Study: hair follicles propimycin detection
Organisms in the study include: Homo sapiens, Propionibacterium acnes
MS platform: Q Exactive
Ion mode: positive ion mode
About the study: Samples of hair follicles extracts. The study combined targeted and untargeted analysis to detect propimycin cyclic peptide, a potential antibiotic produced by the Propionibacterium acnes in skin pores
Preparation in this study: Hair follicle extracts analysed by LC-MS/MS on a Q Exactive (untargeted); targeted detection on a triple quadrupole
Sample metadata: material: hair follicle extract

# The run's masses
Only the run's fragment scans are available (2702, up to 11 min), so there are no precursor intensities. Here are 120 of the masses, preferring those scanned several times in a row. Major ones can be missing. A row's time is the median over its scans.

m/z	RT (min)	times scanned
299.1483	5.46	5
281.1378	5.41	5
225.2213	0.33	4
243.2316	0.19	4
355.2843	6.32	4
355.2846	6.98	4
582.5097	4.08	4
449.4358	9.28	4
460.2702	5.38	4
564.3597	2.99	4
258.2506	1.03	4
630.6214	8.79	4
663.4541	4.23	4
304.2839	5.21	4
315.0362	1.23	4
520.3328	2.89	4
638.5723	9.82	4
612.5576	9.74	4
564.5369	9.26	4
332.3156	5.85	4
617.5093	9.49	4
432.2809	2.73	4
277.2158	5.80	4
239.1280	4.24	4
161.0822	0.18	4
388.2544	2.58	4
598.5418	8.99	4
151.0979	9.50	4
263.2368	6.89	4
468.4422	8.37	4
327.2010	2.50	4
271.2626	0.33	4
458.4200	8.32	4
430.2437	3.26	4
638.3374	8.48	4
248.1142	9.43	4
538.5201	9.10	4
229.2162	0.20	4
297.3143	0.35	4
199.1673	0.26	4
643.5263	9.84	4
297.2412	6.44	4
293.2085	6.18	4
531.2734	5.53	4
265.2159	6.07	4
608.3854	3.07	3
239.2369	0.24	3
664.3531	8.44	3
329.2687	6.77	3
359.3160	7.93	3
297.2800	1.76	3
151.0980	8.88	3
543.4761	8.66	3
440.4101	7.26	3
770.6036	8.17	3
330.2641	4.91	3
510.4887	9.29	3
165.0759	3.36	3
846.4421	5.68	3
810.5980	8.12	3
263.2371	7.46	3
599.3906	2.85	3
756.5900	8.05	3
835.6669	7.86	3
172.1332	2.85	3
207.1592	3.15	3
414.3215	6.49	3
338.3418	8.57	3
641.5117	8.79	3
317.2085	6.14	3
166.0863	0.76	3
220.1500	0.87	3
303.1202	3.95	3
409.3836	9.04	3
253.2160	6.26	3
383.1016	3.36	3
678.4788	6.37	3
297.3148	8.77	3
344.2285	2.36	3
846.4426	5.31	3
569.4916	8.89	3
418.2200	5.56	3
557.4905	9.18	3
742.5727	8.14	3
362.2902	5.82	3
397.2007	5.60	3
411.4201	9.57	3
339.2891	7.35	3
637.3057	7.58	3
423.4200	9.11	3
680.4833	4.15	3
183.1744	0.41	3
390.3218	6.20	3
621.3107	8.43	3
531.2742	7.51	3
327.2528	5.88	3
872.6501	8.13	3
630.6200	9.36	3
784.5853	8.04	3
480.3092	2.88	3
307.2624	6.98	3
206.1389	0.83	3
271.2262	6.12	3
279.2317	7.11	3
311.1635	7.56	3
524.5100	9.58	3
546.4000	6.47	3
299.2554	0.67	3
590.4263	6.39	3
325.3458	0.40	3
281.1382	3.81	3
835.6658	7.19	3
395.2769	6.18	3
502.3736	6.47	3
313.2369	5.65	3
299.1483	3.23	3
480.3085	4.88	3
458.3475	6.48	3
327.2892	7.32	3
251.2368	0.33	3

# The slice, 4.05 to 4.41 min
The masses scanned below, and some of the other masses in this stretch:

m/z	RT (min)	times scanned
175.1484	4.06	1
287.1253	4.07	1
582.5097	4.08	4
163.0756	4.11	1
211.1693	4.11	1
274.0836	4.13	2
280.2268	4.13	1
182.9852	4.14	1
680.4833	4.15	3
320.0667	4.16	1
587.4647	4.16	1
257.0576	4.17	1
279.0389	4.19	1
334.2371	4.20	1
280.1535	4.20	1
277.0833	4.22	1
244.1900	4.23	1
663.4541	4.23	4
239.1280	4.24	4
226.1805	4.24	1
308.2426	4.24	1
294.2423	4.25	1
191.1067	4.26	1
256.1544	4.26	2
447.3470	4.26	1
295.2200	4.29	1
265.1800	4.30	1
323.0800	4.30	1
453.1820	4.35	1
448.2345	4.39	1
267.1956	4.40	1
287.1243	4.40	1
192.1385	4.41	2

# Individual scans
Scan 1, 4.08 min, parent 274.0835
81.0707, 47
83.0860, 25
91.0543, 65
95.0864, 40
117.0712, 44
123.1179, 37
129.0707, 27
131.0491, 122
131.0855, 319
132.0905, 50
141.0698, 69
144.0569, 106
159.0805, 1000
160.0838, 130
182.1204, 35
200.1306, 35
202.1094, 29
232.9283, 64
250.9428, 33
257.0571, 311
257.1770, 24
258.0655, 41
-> Tentative composition C11H17NO5P+.
Assigned peaks: 257.0571 C11H14O5P+ (loss of NH3); 141.0698 C11H9+; 131.0855 C10H11+ (loss of CH6NO5P); 131.0491 C9H7O+; 91.0543 C7H7+ (loss of C4H10NO5P); 81.0707 C6H9+ (loss of C5H8NO5P)

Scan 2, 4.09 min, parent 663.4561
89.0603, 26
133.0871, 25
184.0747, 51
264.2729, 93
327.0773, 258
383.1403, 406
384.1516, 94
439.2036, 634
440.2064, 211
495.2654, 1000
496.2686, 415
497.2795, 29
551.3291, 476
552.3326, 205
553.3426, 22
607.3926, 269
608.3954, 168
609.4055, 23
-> Neutral formula C42H63O4P ([M+H]+); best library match Tris(2,4-di-tert-butylphenyl)phosphate, SMILES CC(C)(C)c1ccc(OP(=O)(Oc2ccc(C(C)(C)C)cc2C(C)(C)C)Oc2ccc(C(C)(C)C)cc2C(C)(C)C)c(C(C)(C)C)c1.
Assigned peaks: 608.3954 C38H57O4P+•; 607.3926 C38H56O4P+ (loss of C4H8); 551.3291 C34H48O4P+ (loss of C8H16); 495.2654 C30H40O4P+ (loss of C12H24); 439.2036 C26H32O4P+; 383.1403 C22H24O4P+; 327.0773 C18H16O4P+

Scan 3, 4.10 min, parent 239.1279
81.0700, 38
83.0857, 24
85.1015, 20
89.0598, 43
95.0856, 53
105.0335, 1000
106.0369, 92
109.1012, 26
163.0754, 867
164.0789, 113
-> Likely formula C13H18O4 ([M+H]+, ion C13H19O4+).
Assigned peaks: 163.0754 C10H11O2+ (loss of C3H8O2); 105.0335 C7H5O+ (loss of C6H14O3); 95.0856 C7H11+ (loss of C6H8O4); 89.0598 C4H9O2+ (loss of C9H10O2)

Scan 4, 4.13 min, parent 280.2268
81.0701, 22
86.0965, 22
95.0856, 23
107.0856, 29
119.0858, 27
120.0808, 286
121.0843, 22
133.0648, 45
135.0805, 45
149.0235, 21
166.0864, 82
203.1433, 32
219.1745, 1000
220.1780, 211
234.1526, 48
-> Likely formula C17H29NO2 ([M+H]+, ion C17H30NO2+).
Structure candidates for C17H29NO2 [M+H]+, most likely first: 35% 2,6-ditert-butyl-4-[(2-hydroxyethylamino)methyl]phenol, CC(C)(C)c1cc(CNCCO)cc(C(C)(C)C)c1O; 65% other
Assigned peaks: 219.1745 C15H23O+ (loss of C2H7NO); 166.0864 C9H12NO2+ (loss of C8H18); 135.0805 C9H11O+ (loss of C8H19NO); 133.0648 C9H9O+; 120.0808 C8H10N+ (loss of C9H20O2)

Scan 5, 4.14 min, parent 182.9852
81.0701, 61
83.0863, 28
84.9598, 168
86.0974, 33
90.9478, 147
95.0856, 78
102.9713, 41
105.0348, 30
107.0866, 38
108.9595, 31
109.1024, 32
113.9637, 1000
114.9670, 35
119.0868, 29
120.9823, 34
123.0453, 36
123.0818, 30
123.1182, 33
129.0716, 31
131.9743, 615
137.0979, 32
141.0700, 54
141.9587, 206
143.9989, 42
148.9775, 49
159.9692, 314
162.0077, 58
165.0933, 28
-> Reads as inorganic or metal-containing ion.

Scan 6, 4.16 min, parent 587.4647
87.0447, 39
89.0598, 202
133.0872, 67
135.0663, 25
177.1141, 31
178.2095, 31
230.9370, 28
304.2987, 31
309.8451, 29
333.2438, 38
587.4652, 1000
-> Tentative composition C35H64NaO5+.
Assigned peaks: 587.4652 precursor; 333.2438 C21H33O3+; 87.0447 C4H7O2+

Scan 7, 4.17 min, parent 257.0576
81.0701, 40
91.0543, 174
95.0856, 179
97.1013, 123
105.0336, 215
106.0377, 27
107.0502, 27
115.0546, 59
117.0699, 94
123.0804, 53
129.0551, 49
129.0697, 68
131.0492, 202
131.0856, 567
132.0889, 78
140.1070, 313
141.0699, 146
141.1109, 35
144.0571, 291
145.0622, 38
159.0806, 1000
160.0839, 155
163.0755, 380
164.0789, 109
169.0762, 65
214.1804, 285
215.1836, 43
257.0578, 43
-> Precursor loses H3PO4 to 159.0806. Fragments with one fitting formula: 131.0856 C10H11+, 129.0697 C10H9+, 117.0699 C9H9+, 115.0546 C9H7+, 97.1013 C7H13+, 95.0856 C7H11+, 91.0543 C7H7+.

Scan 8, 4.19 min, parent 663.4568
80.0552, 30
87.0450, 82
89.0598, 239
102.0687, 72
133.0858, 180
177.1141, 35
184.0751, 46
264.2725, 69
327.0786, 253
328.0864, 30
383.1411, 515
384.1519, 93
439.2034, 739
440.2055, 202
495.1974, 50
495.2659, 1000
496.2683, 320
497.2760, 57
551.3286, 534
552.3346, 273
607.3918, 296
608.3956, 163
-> C42H63O4P, seen as [M+H]+. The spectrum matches Tris(2,4-di-tert-butylphenyl)phosphate, c1cc(OP(=O)(Oc2ccc(C(C)(C)C)cc2C(C)(C)C)Oc2ccc(C(C)(C)C)cc2C(C)(C)C)c(C(C)(C)C)cc1C(C)(C)C (MSI level 2). Regioisomers cannot be ruled out by MS2.
Assigned peaks: 608.3956 C38H57O4P+•; 607.3918 C38H56O4P+ (loss of C4H8); 552.3346 C34H49O4P+•; 551.3286 C34H48O4P+ (loss of C8H16); 495.2659 C30H40O4P+ (loss of C12H24); 439.2034 C26H32O4P+; 383.1411 C22H24O4P+

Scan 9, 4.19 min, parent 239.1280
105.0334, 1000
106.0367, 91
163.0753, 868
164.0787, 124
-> Likely formula C13H18O4 ([M+H]+, ion C13H19O4+).
Assigned peaks: 163.0753 C10H11O2+ (loss of C3H8O2); 105.0334 C7H5O+ (loss of C6H14O3)

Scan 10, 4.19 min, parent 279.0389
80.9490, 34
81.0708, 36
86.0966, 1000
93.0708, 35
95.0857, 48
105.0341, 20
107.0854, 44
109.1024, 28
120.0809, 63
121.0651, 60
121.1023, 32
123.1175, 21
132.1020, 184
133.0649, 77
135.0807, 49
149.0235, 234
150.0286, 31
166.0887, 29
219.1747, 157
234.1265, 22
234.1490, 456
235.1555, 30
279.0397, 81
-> Unassigned.

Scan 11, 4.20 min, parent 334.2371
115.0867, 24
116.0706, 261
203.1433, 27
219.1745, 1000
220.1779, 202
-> Likely formula C20H31NO3 ([M+H]+, ion C20H32NO3+). Class: Carboxylic acids and derivatives.
Structure candidates for C20H31NO3 [M+H]+, most likely first: 22% CC(C)(C)c1cc(CN2CCCC2C(=O)O)cc(C(C)(C)C)c1O (in silico); 78% other
Assigned peaks: 219.1745 C15H23O+ (loss of C5H9NO2); 116.0706 C5H10NO2+

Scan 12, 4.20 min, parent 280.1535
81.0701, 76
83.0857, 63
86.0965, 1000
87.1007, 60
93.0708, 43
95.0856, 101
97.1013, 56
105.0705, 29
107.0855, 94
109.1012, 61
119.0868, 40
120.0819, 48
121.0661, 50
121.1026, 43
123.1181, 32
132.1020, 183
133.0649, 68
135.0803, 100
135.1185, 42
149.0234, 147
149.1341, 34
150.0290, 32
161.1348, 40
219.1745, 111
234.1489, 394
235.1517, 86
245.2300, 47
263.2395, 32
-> Composition C15H22NO4+; not identified further. Class: Carboxylic acids and derivatives.
Assigned peaks: 234.1489 C14H20NO2+ (loss of CH2O2); 149.0234 C8H5O3+ (loss of C7H17NO); 135.0803 C9H11O+ (loss of C6H11NO3); 133.0649 C9H9O+ (loss of C6H13NO3); 132.1020 C6H14NO2+ (loss of C9H8O2); 109.1012 C8H13+ (loss of C7H9NO4); 107.0855 C8H11+ (loss of C7H11NO4); 97.1013 C7H13+ (loss of C8H9NO4); 95.0856 C7H11+ (loss of C8H11NO4); 93.0708 C7H9+ (loss of C8H13NO4); 86.0965 C5H12N+ (loss of C10H10O4); 83.0857 C6H11+ (loss of C9H11NO4); 81.0701 C6H9+ (loss of C9H13NO4)

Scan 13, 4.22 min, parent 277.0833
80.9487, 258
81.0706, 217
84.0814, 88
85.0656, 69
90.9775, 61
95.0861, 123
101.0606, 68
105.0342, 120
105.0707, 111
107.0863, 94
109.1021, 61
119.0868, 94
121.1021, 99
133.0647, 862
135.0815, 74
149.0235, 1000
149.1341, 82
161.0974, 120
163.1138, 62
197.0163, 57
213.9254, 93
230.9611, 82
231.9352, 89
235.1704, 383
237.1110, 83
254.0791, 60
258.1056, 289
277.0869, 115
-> Appears at about the same time as scan 3, and the two masses fit one molecule, C13H18O4, as [M+H]+ there and [M+K]+ here. That would make the ion C13H18KO4+.
Assigned peaks: 277.0869 precursor; 237.1110 C13H17O4+ (loss of HK); 149.0235 C8H5O3+; 133.0647 C9H9O+ (loss of C4H9KO3); 109.1021 C8H13+ (loss of C5H5KO4); 107.0863 C8H11+ (loss of C5H7KO4); 105.0707 C8H9+ (loss of C5H9KO4); 105.0342 C7H5O+ (loss of C6H13KO3); 101.0606 C5H9O2+ (loss of C8H9KO2); 95.0861 C7H11+ (loss of C6H7KO4); 85.0656 C5H9O+ (loss of C8H9KO3); 81.0706 C6H9+ (loss of C7H9KO4)

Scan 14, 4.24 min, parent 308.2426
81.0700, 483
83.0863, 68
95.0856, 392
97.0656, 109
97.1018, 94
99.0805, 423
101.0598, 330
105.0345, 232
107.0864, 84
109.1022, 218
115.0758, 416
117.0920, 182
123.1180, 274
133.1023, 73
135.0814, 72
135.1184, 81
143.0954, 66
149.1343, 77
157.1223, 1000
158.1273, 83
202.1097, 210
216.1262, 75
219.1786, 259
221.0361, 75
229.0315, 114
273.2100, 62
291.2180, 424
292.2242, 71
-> Tentative composition C15H34NO5+.
Assigned peaks: 291.2180 C15H31O5+ (loss of NH3); 157.1223 C9H17O2+; 135.0814 C9H11O+; 117.0920 C6H13O2+ (loss of C9H21NO3); 115.0758 C6H11O2+; 107.0864 C8H11+; 101.0598 C5H9O2+; 99.0805 C6H11O+; 97.1018 C7H13+; 97.0656 C6H9O+; 95.0856 C7H11+; 83.0863 C6H11+; 81.0700 C6H9+

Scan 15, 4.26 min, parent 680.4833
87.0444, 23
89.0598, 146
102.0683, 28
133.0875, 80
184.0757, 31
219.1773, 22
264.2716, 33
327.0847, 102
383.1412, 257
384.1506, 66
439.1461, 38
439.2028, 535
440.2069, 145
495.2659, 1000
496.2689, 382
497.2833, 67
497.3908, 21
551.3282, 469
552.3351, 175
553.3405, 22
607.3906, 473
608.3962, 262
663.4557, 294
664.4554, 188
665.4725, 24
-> Comes out with scan 2, and together they fit one molecule, C42H63O4P, as [M+H]+ there and [M+NH4]+ here. Likely Tris(2,4-di-tert-butylphenyl)phosphate, CC(C)(C)c1ccc(OP(=O)(Oc2ccc(C(C)(C)C)cc2C(C)(C)C)Oc2ccc(C(C)(C)C)cc2C(C)(C)C)c(C(C)(C)C)c1 (C42H63O4P, [M+NH4]+).
Structure candidates for C42H63O4P [M+NH4]+, most likely first: 85% Tris(2,4-di-tert-butylphenyl)phosphate, CC(C)(C)c1ccc(OP(=O)(Oc2ccc(C(C)(C)C)cc2C(C)(C)C)Oc2ccc(C(C)(C)C)cc2C(C)(C)C)c(C(C)(C)C)c1; 15% other
Assigned peaks: 663.4557 C42H64O4P+ (loss of NH3); 608.3962 C38H57O4P+•; 607.3906 C38H56O4P+ (loss of C4H11N); 552.3351 C34H49O4P+•; 551.3282 C34H48O4P+ (loss of C8H19N); 497.2833 C30H42O4P+ (loss of C12H25N); 495.2659 C30H40O4P+ (loss of C12H27N); 439.2028 C26H32O4P+; 383.1412 C22H24O4P+

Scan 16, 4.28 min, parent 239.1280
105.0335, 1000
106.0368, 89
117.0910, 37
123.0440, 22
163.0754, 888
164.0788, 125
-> Likely formula C13H18O4 ([M+H]+, ion C13H19O4+).
Assigned peaks: 163.0754 C10H11O2+ (loss of C3H8O2); 105.0335 C7H5O+ (loss of C6H14O3)

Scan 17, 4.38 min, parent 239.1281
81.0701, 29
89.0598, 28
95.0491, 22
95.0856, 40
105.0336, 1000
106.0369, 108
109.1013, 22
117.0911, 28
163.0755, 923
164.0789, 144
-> Likely formula C13H18O4 ([M+H]+, ion C13H19O4+).
Assigned peaks: 163.0755 C10H11O2+ (loss of C3H8O2); 105.0336 C7H5O+ (loss of C6H14O3)

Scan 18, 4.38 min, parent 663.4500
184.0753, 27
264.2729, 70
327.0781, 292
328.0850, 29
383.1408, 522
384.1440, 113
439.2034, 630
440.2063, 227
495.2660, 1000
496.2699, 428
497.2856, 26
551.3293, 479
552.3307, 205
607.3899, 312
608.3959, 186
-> Level 2: Tris(2,4-di-tert-butylphenyl)phosphate | C42H63O4P | [M+H]+ | CC(C)(C)c1ccc(OP(=O)(Oc2ccc(C(C)(C)C)cc2C(C)(C)C)Oc2ccc(C(C)(C)C)cc2C(C)(C)C)c(C(C)(C)C)c1.
Assigned peaks: 608.3959 C38H57O4P+•; 607.3899 C38H56O4P+ (loss of C4H8); 551.3293 C34H48O4P+ (loss of C8H16); 495.2660 C30H40O4P+ (loss of C12H24); 439.2034 C26H32O4P+; 383.1408 C22H24O4P+; 327.0781 C18H16O4P+

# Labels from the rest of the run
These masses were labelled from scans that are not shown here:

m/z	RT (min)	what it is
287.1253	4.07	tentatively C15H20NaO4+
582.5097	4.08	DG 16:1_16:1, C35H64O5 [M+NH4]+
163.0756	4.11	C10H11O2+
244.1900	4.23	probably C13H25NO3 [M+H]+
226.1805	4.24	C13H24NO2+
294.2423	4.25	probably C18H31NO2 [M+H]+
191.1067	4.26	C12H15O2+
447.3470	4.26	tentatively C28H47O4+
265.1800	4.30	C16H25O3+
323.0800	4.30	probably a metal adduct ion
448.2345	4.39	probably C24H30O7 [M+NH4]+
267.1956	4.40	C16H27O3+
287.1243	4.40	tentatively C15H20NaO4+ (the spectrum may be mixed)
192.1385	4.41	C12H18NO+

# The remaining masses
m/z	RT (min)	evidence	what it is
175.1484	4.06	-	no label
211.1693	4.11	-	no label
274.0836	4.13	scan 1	tentatively C11H17NO5P+
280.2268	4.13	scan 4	probably C17H29NO2 [M+H]+
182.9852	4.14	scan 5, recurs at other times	probably an inorganic or metal-containing ion (perhaps background, or a peak's tail)
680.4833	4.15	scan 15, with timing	probably [M+NH4]+ of the molecule that gives 663.4541 (putatively Tris(2,4-di-tert-butylphenyl)phosphate), usually a lab contaminant
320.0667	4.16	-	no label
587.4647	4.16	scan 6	tentatively C35H64NaO5+
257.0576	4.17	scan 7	no label
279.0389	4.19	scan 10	no label
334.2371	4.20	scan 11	probably C20H31NO3 [M+H]+
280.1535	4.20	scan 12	C15H22NO4+
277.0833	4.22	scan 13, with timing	probably [M+K]+ of the molecule that gives 239.1280 (C13H18O4)
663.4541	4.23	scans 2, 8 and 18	putatively Tris(2,4-di-tert-butylphenyl)phosphate, C42H63O4P [M+H]+, usually a lab contaminant
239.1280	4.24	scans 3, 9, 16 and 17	probably C13H18O4 [M+H]+
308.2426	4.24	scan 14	tentatively C15H34NO5+
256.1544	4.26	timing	probably [M+NH4]+ of the molecule that gives 239.1280 (C13H18O4)
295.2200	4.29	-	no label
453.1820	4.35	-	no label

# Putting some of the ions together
- At 4.23 min, 2 masses probably come from one molecule, putatively Tris(2,4-di-tert-butylphenyl)phosphate (C42H63O4P), usually a lab contaminant: 663.4541 [M+H]+ and 680.4833 [M+NH4]+.
- At 4.24 min, 3 masses probably come from one molecule, C13H18O4: 239.1280 [M+H]+, 256.1544 [M+NH4]+ and 277.0833 [M+K]+.